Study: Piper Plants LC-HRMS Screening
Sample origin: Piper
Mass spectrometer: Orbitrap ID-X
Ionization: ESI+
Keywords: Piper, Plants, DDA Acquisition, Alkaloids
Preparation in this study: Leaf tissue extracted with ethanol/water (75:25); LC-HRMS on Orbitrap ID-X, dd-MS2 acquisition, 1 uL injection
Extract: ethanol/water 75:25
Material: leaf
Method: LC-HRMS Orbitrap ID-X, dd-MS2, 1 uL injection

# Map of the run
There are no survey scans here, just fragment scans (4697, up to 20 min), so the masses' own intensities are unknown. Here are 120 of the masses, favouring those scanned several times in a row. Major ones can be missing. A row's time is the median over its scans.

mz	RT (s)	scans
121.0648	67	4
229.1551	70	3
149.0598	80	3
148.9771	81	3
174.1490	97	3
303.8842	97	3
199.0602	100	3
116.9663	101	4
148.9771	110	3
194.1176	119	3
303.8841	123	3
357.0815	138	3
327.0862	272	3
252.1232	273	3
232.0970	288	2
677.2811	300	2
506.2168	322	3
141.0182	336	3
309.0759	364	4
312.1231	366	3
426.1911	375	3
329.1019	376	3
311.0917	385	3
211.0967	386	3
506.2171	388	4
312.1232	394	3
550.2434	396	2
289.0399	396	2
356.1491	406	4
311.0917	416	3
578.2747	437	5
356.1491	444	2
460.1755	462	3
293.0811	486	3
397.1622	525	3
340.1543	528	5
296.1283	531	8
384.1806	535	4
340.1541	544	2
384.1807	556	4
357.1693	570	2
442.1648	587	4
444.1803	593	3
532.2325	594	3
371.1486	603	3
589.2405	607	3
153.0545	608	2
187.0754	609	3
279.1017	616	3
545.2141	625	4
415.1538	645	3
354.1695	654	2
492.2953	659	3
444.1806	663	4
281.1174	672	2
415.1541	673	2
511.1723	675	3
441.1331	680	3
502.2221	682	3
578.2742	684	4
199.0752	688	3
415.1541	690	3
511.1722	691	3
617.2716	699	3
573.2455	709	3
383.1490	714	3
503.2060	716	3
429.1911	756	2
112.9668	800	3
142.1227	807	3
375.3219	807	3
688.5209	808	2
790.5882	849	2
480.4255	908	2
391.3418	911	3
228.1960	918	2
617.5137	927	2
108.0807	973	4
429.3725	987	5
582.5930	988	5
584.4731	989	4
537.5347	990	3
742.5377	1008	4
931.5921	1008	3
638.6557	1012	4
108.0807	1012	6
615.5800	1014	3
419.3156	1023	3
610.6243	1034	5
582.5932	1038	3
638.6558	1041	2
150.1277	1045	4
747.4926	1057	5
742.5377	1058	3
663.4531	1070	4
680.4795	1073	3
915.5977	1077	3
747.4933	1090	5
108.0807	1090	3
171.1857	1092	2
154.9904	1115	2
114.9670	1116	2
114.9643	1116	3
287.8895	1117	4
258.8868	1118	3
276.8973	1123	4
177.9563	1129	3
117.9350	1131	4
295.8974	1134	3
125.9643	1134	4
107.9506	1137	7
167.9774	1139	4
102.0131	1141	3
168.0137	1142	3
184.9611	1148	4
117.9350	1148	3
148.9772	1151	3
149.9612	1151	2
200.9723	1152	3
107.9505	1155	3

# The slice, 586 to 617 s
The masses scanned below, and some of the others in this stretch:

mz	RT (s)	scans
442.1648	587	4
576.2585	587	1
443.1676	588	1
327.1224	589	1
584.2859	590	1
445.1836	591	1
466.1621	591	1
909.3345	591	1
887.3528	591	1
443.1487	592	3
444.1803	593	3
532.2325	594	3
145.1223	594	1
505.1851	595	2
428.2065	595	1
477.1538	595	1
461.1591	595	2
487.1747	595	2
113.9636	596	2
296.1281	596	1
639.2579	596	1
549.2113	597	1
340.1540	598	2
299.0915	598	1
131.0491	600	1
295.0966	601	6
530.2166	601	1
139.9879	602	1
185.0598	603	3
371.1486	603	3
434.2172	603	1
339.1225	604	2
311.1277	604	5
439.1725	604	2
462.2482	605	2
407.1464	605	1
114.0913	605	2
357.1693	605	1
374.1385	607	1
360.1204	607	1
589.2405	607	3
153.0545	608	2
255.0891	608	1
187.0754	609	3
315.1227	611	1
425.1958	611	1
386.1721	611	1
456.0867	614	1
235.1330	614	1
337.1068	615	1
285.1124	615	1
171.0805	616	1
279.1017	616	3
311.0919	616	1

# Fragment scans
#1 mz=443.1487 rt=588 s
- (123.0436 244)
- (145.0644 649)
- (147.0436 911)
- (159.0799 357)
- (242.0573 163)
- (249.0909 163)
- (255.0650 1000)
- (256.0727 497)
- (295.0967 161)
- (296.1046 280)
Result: Best ion formula, uncertain: C27H23O6+.
Candidates for C27H22O6 [M+H]+, with the chance of each:
Mulberrofuran H, CC12C=C(c3c(O)cc(-c4cc5ccc(O)cc5o4)cc3O)CC(C1)c1ccc(O)cc1O2: 48%
something else: 52%
Annotated peaks:
296.1046: C18H16O4+•
295.0967: C18H15O4+
256.0727: C15H12O4+•
255.0650: C15H11O4+
249.0909: C17H13O2+
242.0573: C14H10O4+•
159.0799: C11H11O+
147.0436: C9H7O2+
145.0644: C10H9O+
123.0436: C7H7O2+

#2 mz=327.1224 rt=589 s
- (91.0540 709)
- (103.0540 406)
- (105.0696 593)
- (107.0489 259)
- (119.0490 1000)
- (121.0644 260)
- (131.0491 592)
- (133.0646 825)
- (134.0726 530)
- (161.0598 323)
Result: The ion is C19H19O5+.
Annotated peaks:
161.0598: C10H9O2+
134.0726: C9H10O+•
133.0646: C9H9O+
131.0491: C9H7O+
121.0644: C8H9O+
119.0490: C8H7O+
107.0489: C7H7O+
105.0696: C8H9+
103.0540: C8H7+
91.0540: C7H7+

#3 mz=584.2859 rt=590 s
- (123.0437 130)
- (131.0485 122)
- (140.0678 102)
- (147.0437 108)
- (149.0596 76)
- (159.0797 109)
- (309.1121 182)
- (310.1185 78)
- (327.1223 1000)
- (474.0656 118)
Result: C32H42NO9+; most likely C32H38O9 as [M+NH4]+. No structure assigned. Another ion of the same compound would help confirm this.
Annotated peaks:
327.1223: C19H19O5+
309.1121: C19H17O4+
159.0797: C11H11O+
149.0596: C9H9O2+
147.0437: C9H7O2+
131.0485: C9H7O+
123.0437: C7H7O2+

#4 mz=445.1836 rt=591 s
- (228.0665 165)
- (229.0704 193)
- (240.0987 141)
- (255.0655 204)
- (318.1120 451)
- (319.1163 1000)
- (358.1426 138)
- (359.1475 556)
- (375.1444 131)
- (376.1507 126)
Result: Best ion formula, uncertain: C22H30NaO8+.
Annotated peaks:
376.1507: C20H24O7+•
359.1475: C20H23O6+
319.1163: C17H19O6+
240.0987: C12H16O5+•
229.0704: C10H13O6+

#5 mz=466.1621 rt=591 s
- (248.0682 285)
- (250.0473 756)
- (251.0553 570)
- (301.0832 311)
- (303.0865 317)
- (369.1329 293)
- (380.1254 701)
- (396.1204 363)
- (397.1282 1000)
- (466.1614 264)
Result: Best ion formula, uncertain: C24H29KNO6+. Another ion of the same compound would help confirm this.
Annotated peaks:
466.1614: precursor
397.1282: C20H24KNO5+•
396.1204: C20H23KNO5+ (loss of C4H6O)
380.1254: C20H23KNO4+ (loss of C4H6O2)
369.1329: C21H21O6+ (loss of C3H8KN)
303.0865: C16H15O6+
301.0832: C15H18KO4+
251.0553: C12H11O6+
250.0473: C10H13KNO4+
248.0682: C11H15KNO3+

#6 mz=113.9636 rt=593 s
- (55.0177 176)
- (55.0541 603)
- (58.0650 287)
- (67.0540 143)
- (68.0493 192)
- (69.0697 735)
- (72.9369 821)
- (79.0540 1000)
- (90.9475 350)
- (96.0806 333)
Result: No annotation.

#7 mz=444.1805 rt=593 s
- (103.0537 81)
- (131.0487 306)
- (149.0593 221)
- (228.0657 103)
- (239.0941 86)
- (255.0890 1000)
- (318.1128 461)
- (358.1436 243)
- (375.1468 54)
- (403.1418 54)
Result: Formula candidates: C27H26NO5+ 0.87. If C27H26NO5+: fragment formulas: 358.1436 C23H20NO3+, 318.1128 C20H16NO3+, 228.0657 C13H10NO3+, 149.0593 C9H9O2+, 131.0487 C9H7O+, 103.0537 C8H7+.

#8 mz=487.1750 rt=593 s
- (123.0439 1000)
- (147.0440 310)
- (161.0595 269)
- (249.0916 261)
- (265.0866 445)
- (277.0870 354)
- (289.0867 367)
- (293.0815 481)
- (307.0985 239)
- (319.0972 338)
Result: Likely calcium adduct ion: CaC17H37NO10S+.

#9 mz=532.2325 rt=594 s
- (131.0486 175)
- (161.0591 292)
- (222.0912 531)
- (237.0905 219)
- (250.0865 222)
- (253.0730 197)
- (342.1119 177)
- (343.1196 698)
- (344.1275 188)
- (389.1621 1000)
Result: Formula candidates: C31H34NO7+ 0.79; C23H38N3O9S+ 0.08. If right, neutral C31H33NO7, [M+H]+. If C31H34NO7+: fragment formulas: 344.1275 C22H18NO3+, 342.1119 C22H16NO3+, 250.0865 C16H12NO2+, 237.0905 C16H13O2+, 222.0912 C15H12NO+, 161.0591 C10H9O2+, 131.0486 C9H7O+.

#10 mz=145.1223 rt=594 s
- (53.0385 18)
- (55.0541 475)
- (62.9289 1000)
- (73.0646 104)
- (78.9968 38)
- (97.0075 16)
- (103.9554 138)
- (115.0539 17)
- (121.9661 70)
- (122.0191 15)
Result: The ion is C8H17O2+. Some main peaks are unassigned, so the spectrum may be mixed.

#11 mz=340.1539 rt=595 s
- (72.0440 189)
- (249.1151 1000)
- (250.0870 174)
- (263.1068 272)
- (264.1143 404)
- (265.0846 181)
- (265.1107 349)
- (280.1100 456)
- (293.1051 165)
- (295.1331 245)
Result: Best ion formula, uncertain: C20H22NO4+.
Annotated peaks:
295.1331: C19H19O3+ (loss of CH3NO)
265.0846: C17H13O3+ (loss of C3H9NO)
264.1143: C18H16O2+•
263.1068: C18H15O2+ (loss of C2H7NO2)
249.1151: C17H15NO+•
72.0440: C3H6NO+

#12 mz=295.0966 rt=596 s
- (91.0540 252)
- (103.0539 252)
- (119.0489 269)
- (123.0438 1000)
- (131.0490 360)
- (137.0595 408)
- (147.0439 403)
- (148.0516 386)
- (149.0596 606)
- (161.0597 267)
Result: The ion is C18H15O4+.
Annotated peaks:
161.0597: C10H9O2+
149.0596: C9H9O2+
148.0516: C9H8O2+•
147.0439: C9H7O2+
137.0595: C8H9O2+
131.0490: C9H7O+
123.0438: C7H7O2+
119.0489: C8H7O+
103.0539: C8H7+
91.0540: C7H7+

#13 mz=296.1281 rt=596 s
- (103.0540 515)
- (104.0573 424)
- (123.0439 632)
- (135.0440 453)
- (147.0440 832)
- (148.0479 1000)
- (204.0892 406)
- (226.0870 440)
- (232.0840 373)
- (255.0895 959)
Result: The ion is C18H18NO3+. Some main peaks are unassigned, so the spectrum may be mixed.

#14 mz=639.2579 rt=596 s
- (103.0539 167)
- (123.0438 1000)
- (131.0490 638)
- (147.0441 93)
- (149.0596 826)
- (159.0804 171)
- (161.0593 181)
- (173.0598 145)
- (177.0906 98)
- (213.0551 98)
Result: Best ion formula, uncertain: C38H39O9+.
Annotated peaks:
213.0551: C13H9O3+
177.0906: C11H13O2+
173.0598: C11H9O2+
161.0593: C10H9O2+
159.0804: C11H11O+
149.0596: C9H9O2+
147.0441: C9H7O2+
131.0490: C9H7O+
123.0438: C7H7O2+
103.0539: C8H7+

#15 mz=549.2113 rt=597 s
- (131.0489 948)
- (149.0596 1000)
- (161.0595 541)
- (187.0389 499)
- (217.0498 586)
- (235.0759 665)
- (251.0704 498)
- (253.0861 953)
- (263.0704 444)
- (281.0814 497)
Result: Unassigned.

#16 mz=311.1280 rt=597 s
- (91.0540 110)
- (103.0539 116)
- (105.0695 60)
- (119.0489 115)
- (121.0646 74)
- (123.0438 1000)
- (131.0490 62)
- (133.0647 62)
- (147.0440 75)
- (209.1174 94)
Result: The ion is C19H19O4+.
Annotated peaks:
147.0440: C9H7O2+
133.0647: C9H9O+
131.0490: C9H7O+
123.0438: C7H7O2+
121.0646: C8H9O+
119.0489: C8H7O+
105.0695: C8H9+
103.0539: C8H7+
91.0540: C7H7+

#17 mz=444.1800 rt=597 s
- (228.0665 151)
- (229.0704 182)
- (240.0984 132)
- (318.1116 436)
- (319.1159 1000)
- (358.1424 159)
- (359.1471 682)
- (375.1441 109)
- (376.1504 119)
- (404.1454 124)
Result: Reads as metal adduct ion.

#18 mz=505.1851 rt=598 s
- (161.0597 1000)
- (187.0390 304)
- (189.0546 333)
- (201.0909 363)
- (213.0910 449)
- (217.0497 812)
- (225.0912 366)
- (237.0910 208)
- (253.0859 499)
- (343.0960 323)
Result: Likely calcium adduct ion: CaC15H37N4O10S+.

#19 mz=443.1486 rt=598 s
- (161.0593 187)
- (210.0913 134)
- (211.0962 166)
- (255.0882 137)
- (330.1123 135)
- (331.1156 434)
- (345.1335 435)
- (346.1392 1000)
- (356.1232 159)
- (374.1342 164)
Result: Likely calcium adduct ion: CaC15H33NO9S+.

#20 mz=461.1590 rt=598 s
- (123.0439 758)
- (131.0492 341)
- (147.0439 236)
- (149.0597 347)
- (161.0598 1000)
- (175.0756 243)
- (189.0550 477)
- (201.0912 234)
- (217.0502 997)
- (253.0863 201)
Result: C27H25O7+; most likely C27H24O7 as [M+H]+. No structure assigned.
Annotated peaks:
253.0863: C16H13O3+
201.0912: C13H13O2+
189.0550: C11H9O3+
175.0756: C11H11O2+
161.0598: C10H9O2+
149.0597: C9H9O2+
147.0439: C9H7O2+
131.0492: C9H7O+
123.0439: C7H7O2+

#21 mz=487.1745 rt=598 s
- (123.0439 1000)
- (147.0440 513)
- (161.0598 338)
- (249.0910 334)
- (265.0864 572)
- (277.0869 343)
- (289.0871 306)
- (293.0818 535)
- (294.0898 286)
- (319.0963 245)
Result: Likely calcium adduct ion: CaC17H37NO10S+.

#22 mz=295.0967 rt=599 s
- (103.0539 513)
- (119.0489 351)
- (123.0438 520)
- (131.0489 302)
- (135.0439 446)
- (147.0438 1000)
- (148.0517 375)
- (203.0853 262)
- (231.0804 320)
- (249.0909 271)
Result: The ion is C18H15O4+.
Annotated peaks:
249.0909: C17H13O2+ (loss of CH2O2)
231.0804: C17H11O+ (loss of CH2O2 + H2O)
203.0853: C16H11+ (loss of C2H4O4)
148.0517: C9H8O2+•
147.0438: C9H7O2+
135.0439: C8H7O2+
131.0489: C9H7O+
123.0438: C7H7O2+
119.0489: C8H7O+
103.0539: C8H7+

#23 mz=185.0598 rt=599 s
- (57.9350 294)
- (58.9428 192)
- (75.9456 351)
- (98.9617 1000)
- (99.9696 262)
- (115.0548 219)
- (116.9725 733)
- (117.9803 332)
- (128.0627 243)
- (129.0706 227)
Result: Best ion formula, uncertain: C12H9O2+. This spectrum alone may not be enough to confirm it. Some main peaks are unassigned, so the spectrum may be mixed.

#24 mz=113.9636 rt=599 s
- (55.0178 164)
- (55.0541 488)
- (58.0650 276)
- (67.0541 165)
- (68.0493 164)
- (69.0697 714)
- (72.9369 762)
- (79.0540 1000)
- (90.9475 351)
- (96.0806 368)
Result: Not annotated.

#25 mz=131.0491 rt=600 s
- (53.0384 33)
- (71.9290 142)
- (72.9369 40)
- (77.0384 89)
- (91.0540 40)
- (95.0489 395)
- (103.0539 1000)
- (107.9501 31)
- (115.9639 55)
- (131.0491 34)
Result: The ion is C9H7O+.
Annotated peaks:
131.0491: precursor
103.0539: C8H7+ (loss of CO)
77.0384: C6H5+ (loss of C3H2O)

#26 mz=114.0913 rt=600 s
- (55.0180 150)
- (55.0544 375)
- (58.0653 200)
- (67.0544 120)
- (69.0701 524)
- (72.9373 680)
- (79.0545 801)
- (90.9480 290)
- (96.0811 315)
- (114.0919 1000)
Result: C6H12NO+; most likely C6H11NO as [M+H]+. No structure assigned.
Candidates, with the chance of each:
Caprolactam, OC1=NCCCCC1 as [M+H]+: 12%
Aminocaproic acid, NCCCCCC(=O)O as [M+H-H2O]+: 4%
Leucine, CC(C)CC(N)C(=O)O as [M+H-H2O]+: 4%
3-iminohexan-2-one, CCCC(=N)C(C)=O as [M+H]+: 3%
something else: 77%
Annotated peaks:
114.0919: precursor
96.0811: C6H10N+ (loss of H2O)
79.0545: C6H7+ (loss of H2O + NH3)
69.0701: C5H9+ (loss of CH3NO)
67.0544: C5H7+ (loss of CH5NO)
58.0653: C3H8N+ (loss of C3H4O)
55.0544: C4H7+ (loss of C2H5NO)
55.0180: C3H3O+ (loss of C3H9N)

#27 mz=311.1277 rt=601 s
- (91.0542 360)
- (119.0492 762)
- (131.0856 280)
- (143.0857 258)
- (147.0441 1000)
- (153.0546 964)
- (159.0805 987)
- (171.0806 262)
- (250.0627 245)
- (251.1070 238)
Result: The ion is C19H19O4+.
Annotated peaks:
251.1070: C17H15O2+ (loss of C2H4O2)
250.0627: C16H10O3+•
171.0806: C12H11O+
159.0805: C11H11O+
153.0546: C8H9O3+
147.0441: C9H7O2+
143.0857: C11H11+
131.0856: C10H11+
119.0492: C8H7O+
91.0542: C7H7+

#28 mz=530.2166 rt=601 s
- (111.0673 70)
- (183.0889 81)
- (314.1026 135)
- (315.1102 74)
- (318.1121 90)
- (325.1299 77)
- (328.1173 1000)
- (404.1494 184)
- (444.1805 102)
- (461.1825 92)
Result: Formula candidates: C31H32NO7+ 0.60. If right, neutral C31H31NO7, [M+H]+. If C31H32NO7+: fragment formulas: 444.1805 C27H26NO5+, 404.1494 C24H22NO5+, 328.1173 C18H18NO5+, 318.1121 C20H16NO3+, 314.1026 C17H16NO5+.

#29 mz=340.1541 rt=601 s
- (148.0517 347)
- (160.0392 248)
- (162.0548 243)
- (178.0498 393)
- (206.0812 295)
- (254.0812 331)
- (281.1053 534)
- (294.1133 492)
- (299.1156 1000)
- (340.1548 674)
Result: C20H22NO4+; most likely C20H21NO4 as [M+H]+. No structure assigned.
Annotated peaks:
340.1548: precursor
254.0812: C15H12NO3+ (loss of C5H10O)
206.0812: C11H12NO3+
178.0498: C9H8NO3+
162.0548: C9H8NO2+
160.0392: C9H6NO2+
148.0517: C9H8O2+•

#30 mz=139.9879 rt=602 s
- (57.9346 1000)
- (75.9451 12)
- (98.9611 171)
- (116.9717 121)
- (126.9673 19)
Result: Reads as inorganic or metal-containing ion.

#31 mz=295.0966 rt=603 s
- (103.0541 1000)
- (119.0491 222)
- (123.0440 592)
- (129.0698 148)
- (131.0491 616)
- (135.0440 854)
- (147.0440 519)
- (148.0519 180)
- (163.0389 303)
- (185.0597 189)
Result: C18H15O4+; most likely C18H14O4 as [M+H]+. No structure assigned.
Annotated peaks:
185.0597: C12H9O2+
163.0389: C9H7O3+
148.0519: C9H8O2+•
147.0440: C9H7O2+
135.0440: C8H7O2+
131.0491: C9H7O+
129.0698: C10H9+
123.0440: C7H7O2+
119.0491: C8H7O+
103.0541: C8H7+

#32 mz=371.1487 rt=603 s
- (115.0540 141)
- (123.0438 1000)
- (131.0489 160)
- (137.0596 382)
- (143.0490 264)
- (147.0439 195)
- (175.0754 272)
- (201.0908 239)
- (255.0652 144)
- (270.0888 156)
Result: The ion is C21H23O6+.
Annotated peaks:
270.0888: C16H14O4+•
255.0652: C15H11O4+
201.0908: C13H13O2+
175.0754: C11H11O2+
147.0439: C9H7O2+
143.0490: C10H7O+
137.0596: C8H9O2+
131.0489: C9H7O+
123.0438: C7H7O2+
115.0540: C9H7+

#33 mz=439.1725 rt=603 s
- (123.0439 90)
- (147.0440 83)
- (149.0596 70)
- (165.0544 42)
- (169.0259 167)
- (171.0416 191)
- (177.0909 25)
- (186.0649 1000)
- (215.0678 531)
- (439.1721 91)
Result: C23H28NaO7+; most likely C23H28O7 as [M+Na]+. No structure assigned. Another ion of the same compound would help confirm this.
Annotated peaks:
439.1721: precursor
215.0678: C11H12NaO3+
186.0649: C10H11NaO2+•
171.0416: C9H8NaO2+
169.0259: C9H6NaO2+
165.0544: C9H9O3+
149.0596: C9H9O2+
147.0440: C9H7O2+
123.0439: C7H7O2+

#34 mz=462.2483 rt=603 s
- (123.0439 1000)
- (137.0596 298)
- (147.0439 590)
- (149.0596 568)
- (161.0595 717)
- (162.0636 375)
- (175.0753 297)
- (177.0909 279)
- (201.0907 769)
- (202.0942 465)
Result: C25H36NO7+; most likely C25H32O7 as [M+NH4]+. No structure assigned.
Annotated peaks:
201.0907: C13H13O2+
177.0909: C11H13O2+
175.0753: C11H11O2+
161.0595: C10H9O2+
149.0596: C9H9O2+
147.0439: C9H7O2+
137.0596: C8H9O2+
123.0439: C7H7O2+

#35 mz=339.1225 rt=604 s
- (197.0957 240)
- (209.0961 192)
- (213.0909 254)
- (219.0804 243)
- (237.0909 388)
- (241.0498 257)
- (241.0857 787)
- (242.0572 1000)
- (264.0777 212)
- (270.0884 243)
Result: The ion is C20H19O5+.
Annotated peaks:
270.0884: C16H14O4+•
264.0777: C17H12O3+•
242.0572: C14H10O4+•
241.0857: C15H13O3+ (loss of C5H6O2)
241.0498: C14H9O4+ (loss of C6H10O)
237.0909: C16H13O2+
219.0804: C16H11O+
213.0909: C14H13O2+
209.0961: C15H13O+
197.0957: C14H13O+

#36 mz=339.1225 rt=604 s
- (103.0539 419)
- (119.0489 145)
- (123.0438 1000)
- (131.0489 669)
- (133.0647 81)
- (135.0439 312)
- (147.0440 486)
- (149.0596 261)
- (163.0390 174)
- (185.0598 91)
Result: Best ion formula, uncertain: C20H19O5+.
Annotated peaks:
185.0598: C12H9O2+
163.0390: C9H7O3+
149.0596: C9H9O2+
147.0440: C9H7O2+
135.0439: C8H7O2+
133.0647: C9H9O+
131.0489: C9H7O+
123.0438: C7H7O2+
119.0489: C8H7O+
103.0539: C8H7+

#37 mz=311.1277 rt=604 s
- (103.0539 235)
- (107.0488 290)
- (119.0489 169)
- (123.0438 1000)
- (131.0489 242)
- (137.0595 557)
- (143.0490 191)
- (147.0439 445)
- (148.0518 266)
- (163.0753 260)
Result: The ion is C19H19O4+.
Annotated peaks:
163.0753: C10H11O2+
148.0518: C9H8O2+•
147.0439: C9H7O2+
143.0490: C10H7O+
137.0595: C8H9O2+
131.0489: C9H7O+
123.0438: C7H7O2+
119.0489: C8H7O+
107.0488: C7H7O+
103.0539: C8H7+

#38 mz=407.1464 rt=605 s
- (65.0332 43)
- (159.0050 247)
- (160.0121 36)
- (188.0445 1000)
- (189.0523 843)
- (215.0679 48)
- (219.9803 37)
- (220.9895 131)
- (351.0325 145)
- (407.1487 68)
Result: Best ion formula, uncertain: C22H24NaO6+.
Candidates for C22H24O6 [M+Na]+, with the chance of each:
CCOc1cc(C=O)ccc1OCC=CCOc1ccc(C=O)cc1OCC (in silico): 6%
CCOc1cccc(C=O)c1OCC=CCOc1c(C=O)cccc1OCC (in silico): 5%
something else: 89%
Annotated peaks:
407.1487: precursor
215.0679: C11H12NaO3+
189.0523: C9H10NaO3+
188.0445: C9H9NaO3+•
159.0050: C7H4NaO3+

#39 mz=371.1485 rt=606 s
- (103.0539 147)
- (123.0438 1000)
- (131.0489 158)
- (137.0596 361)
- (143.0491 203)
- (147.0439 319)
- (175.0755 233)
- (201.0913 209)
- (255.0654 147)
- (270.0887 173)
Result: The ion is C21H23O6+.
Annotated peaks:
270.0887: C16H14O4+•
255.0654: C15H11O4+
201.0913: C13H13O2+
175.0755: C11H11O2+
147.0439: C9H7O2+
143.0491: C10H7O+
137.0596: C8H9O2+
131.0489: C9H7O+
123.0438: C7H7O2+
103.0539: C8H7+

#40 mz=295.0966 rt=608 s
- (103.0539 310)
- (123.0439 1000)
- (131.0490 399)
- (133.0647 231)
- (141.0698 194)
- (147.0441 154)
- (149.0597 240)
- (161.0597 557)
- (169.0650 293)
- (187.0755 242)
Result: The ion is C18H15O4+.
Annotated peaks:
187.0755: C12H11O2+
169.0650: C12H9O+
161.0597: C10H9O2+
149.0597: C9H9O2+
147.0441: C9H7O2+
141.0698: C11H9+
133.0647: C9H9O+
131.0490: C9H7O+
123.0439: C7H7O2+
103.0539: C8H7+

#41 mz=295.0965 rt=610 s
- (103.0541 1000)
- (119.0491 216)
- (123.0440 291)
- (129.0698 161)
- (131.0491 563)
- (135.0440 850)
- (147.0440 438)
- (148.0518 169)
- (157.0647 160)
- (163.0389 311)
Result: The ion is C18H15O4+.
Annotated peaks:
163.0389: C9H7O3+
157.0647: C11H9O+
148.0518: C9H8O2+•
147.0440: C9H7O2+
135.0440: C8H7O2+
131.0491: C9H7O+
129.0698: C10H9+
123.0440: C7H7O2+
119.0491: C8H7O+
103.0541: C8H7+

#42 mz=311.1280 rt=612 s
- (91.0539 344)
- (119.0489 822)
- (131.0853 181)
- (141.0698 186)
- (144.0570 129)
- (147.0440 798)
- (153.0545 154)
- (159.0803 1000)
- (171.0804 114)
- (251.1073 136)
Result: The ion is C19H19O4+.
Annotated peaks:
171.0804: C12H11O+
159.0803: C11H11O+
153.0545: C8H9O3+
147.0440: C9H7O2+
144.0570: C10H8O+•
141.0698: C11H9+
131.0853: C10H11+
119.0489: C8H7O+
91.0539: C7H7+

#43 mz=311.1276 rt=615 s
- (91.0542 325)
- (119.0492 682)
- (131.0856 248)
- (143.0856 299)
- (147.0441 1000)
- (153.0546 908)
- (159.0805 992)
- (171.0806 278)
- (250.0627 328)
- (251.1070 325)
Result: The ion is C19H19O4+.
Annotated peaks:
251.1070: C17H15O2+ (loss of C2H4O2)
250.0627: C16H10O3+•
171.0806: C12H11O+
159.0805: C11H11O+
153.0546: C8H9O3+
147.0441: C9H7O2+
143.0856: C11H11+
131.0856: C10H11+
119.0492: C8H7O+
91.0542: C7H7+

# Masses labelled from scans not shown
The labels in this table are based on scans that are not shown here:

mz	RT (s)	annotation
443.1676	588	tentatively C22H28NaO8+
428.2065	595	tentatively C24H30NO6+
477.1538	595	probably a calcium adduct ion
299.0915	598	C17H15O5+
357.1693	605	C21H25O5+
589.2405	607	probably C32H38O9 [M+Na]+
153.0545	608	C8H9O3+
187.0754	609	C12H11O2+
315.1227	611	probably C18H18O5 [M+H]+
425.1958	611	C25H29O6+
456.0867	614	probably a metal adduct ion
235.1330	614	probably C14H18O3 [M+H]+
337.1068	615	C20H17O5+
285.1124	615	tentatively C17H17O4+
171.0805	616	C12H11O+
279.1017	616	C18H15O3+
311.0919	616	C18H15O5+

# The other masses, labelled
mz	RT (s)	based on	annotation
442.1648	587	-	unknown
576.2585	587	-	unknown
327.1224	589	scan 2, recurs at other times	C19H19O5+ (perhaps background, or a peak's tail)
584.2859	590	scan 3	probably C32H38O9 [M+NH4]+
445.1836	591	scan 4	tentatively C22H30NaO8+
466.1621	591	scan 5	tentatively C24H29KNO6+
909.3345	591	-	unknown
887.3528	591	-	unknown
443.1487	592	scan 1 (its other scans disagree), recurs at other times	tentatively C27H23O6+ (perhaps background, or a peak's tail)
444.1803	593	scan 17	probably a metal adduct ion
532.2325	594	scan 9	unknown
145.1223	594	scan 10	probably C8H17O2+ (the spectrum may be mixed)
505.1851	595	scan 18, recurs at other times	probably a calcium adduct ion (perhaps background, or a peak's tail)
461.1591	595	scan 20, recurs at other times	probably C27H24O7 [M+H]+ (perhaps background, or a peak's tail)
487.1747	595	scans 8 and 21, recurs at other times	probably a calcium adduct ion (perhaps background, or a peak's tail)
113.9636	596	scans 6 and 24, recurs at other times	unknown (perhaps background, or a peak's tail)
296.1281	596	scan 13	probably C18H18NO3+ (the spectrum may be mixed)
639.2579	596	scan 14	tentatively C38H39O9+
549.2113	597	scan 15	unknown
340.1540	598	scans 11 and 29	probably C20H21NO4 [M+H]+
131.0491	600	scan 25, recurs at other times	C9H7O+ (perhaps background, or a peak's tail)
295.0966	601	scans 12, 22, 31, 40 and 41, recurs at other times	probably C18H14O4 [M+H]+ (perhaps background, or a peak's tail)
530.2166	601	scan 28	unknown
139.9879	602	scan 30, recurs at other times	probably an inorganic or metal-containing ion (perhaps background, or a peak's tail)
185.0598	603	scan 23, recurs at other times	tentatively C12H9O2+ (the spectrum may be mixed) (perhaps background, or a peak's tail)
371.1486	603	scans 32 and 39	C21H23O6+
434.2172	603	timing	probably [M+NH4]+ of the molecule that gives 439.1725 (C23H28O7)
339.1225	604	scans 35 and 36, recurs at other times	C20H19O5+ (perhaps background, or a peak's tail)
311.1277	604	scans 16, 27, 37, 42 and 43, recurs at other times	C19H19O4+ (perhaps background, or a peak's tail)
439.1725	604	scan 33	probably C23H28O7 [M+Na]+
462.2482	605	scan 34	probably C25H32O7 [M+NH4]+
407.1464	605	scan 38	tentatively C22H24NaO6+
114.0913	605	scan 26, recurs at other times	probably C6H11NO [M+H]+ (perhaps background, or a peak's tail)
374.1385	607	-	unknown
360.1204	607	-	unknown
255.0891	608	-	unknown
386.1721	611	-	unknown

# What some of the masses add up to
- At 604 s, 2 masses probably come from one molecule, C23H28O7: 439.1725 [M+Na]+ and 434.2172 [M+NH4]+.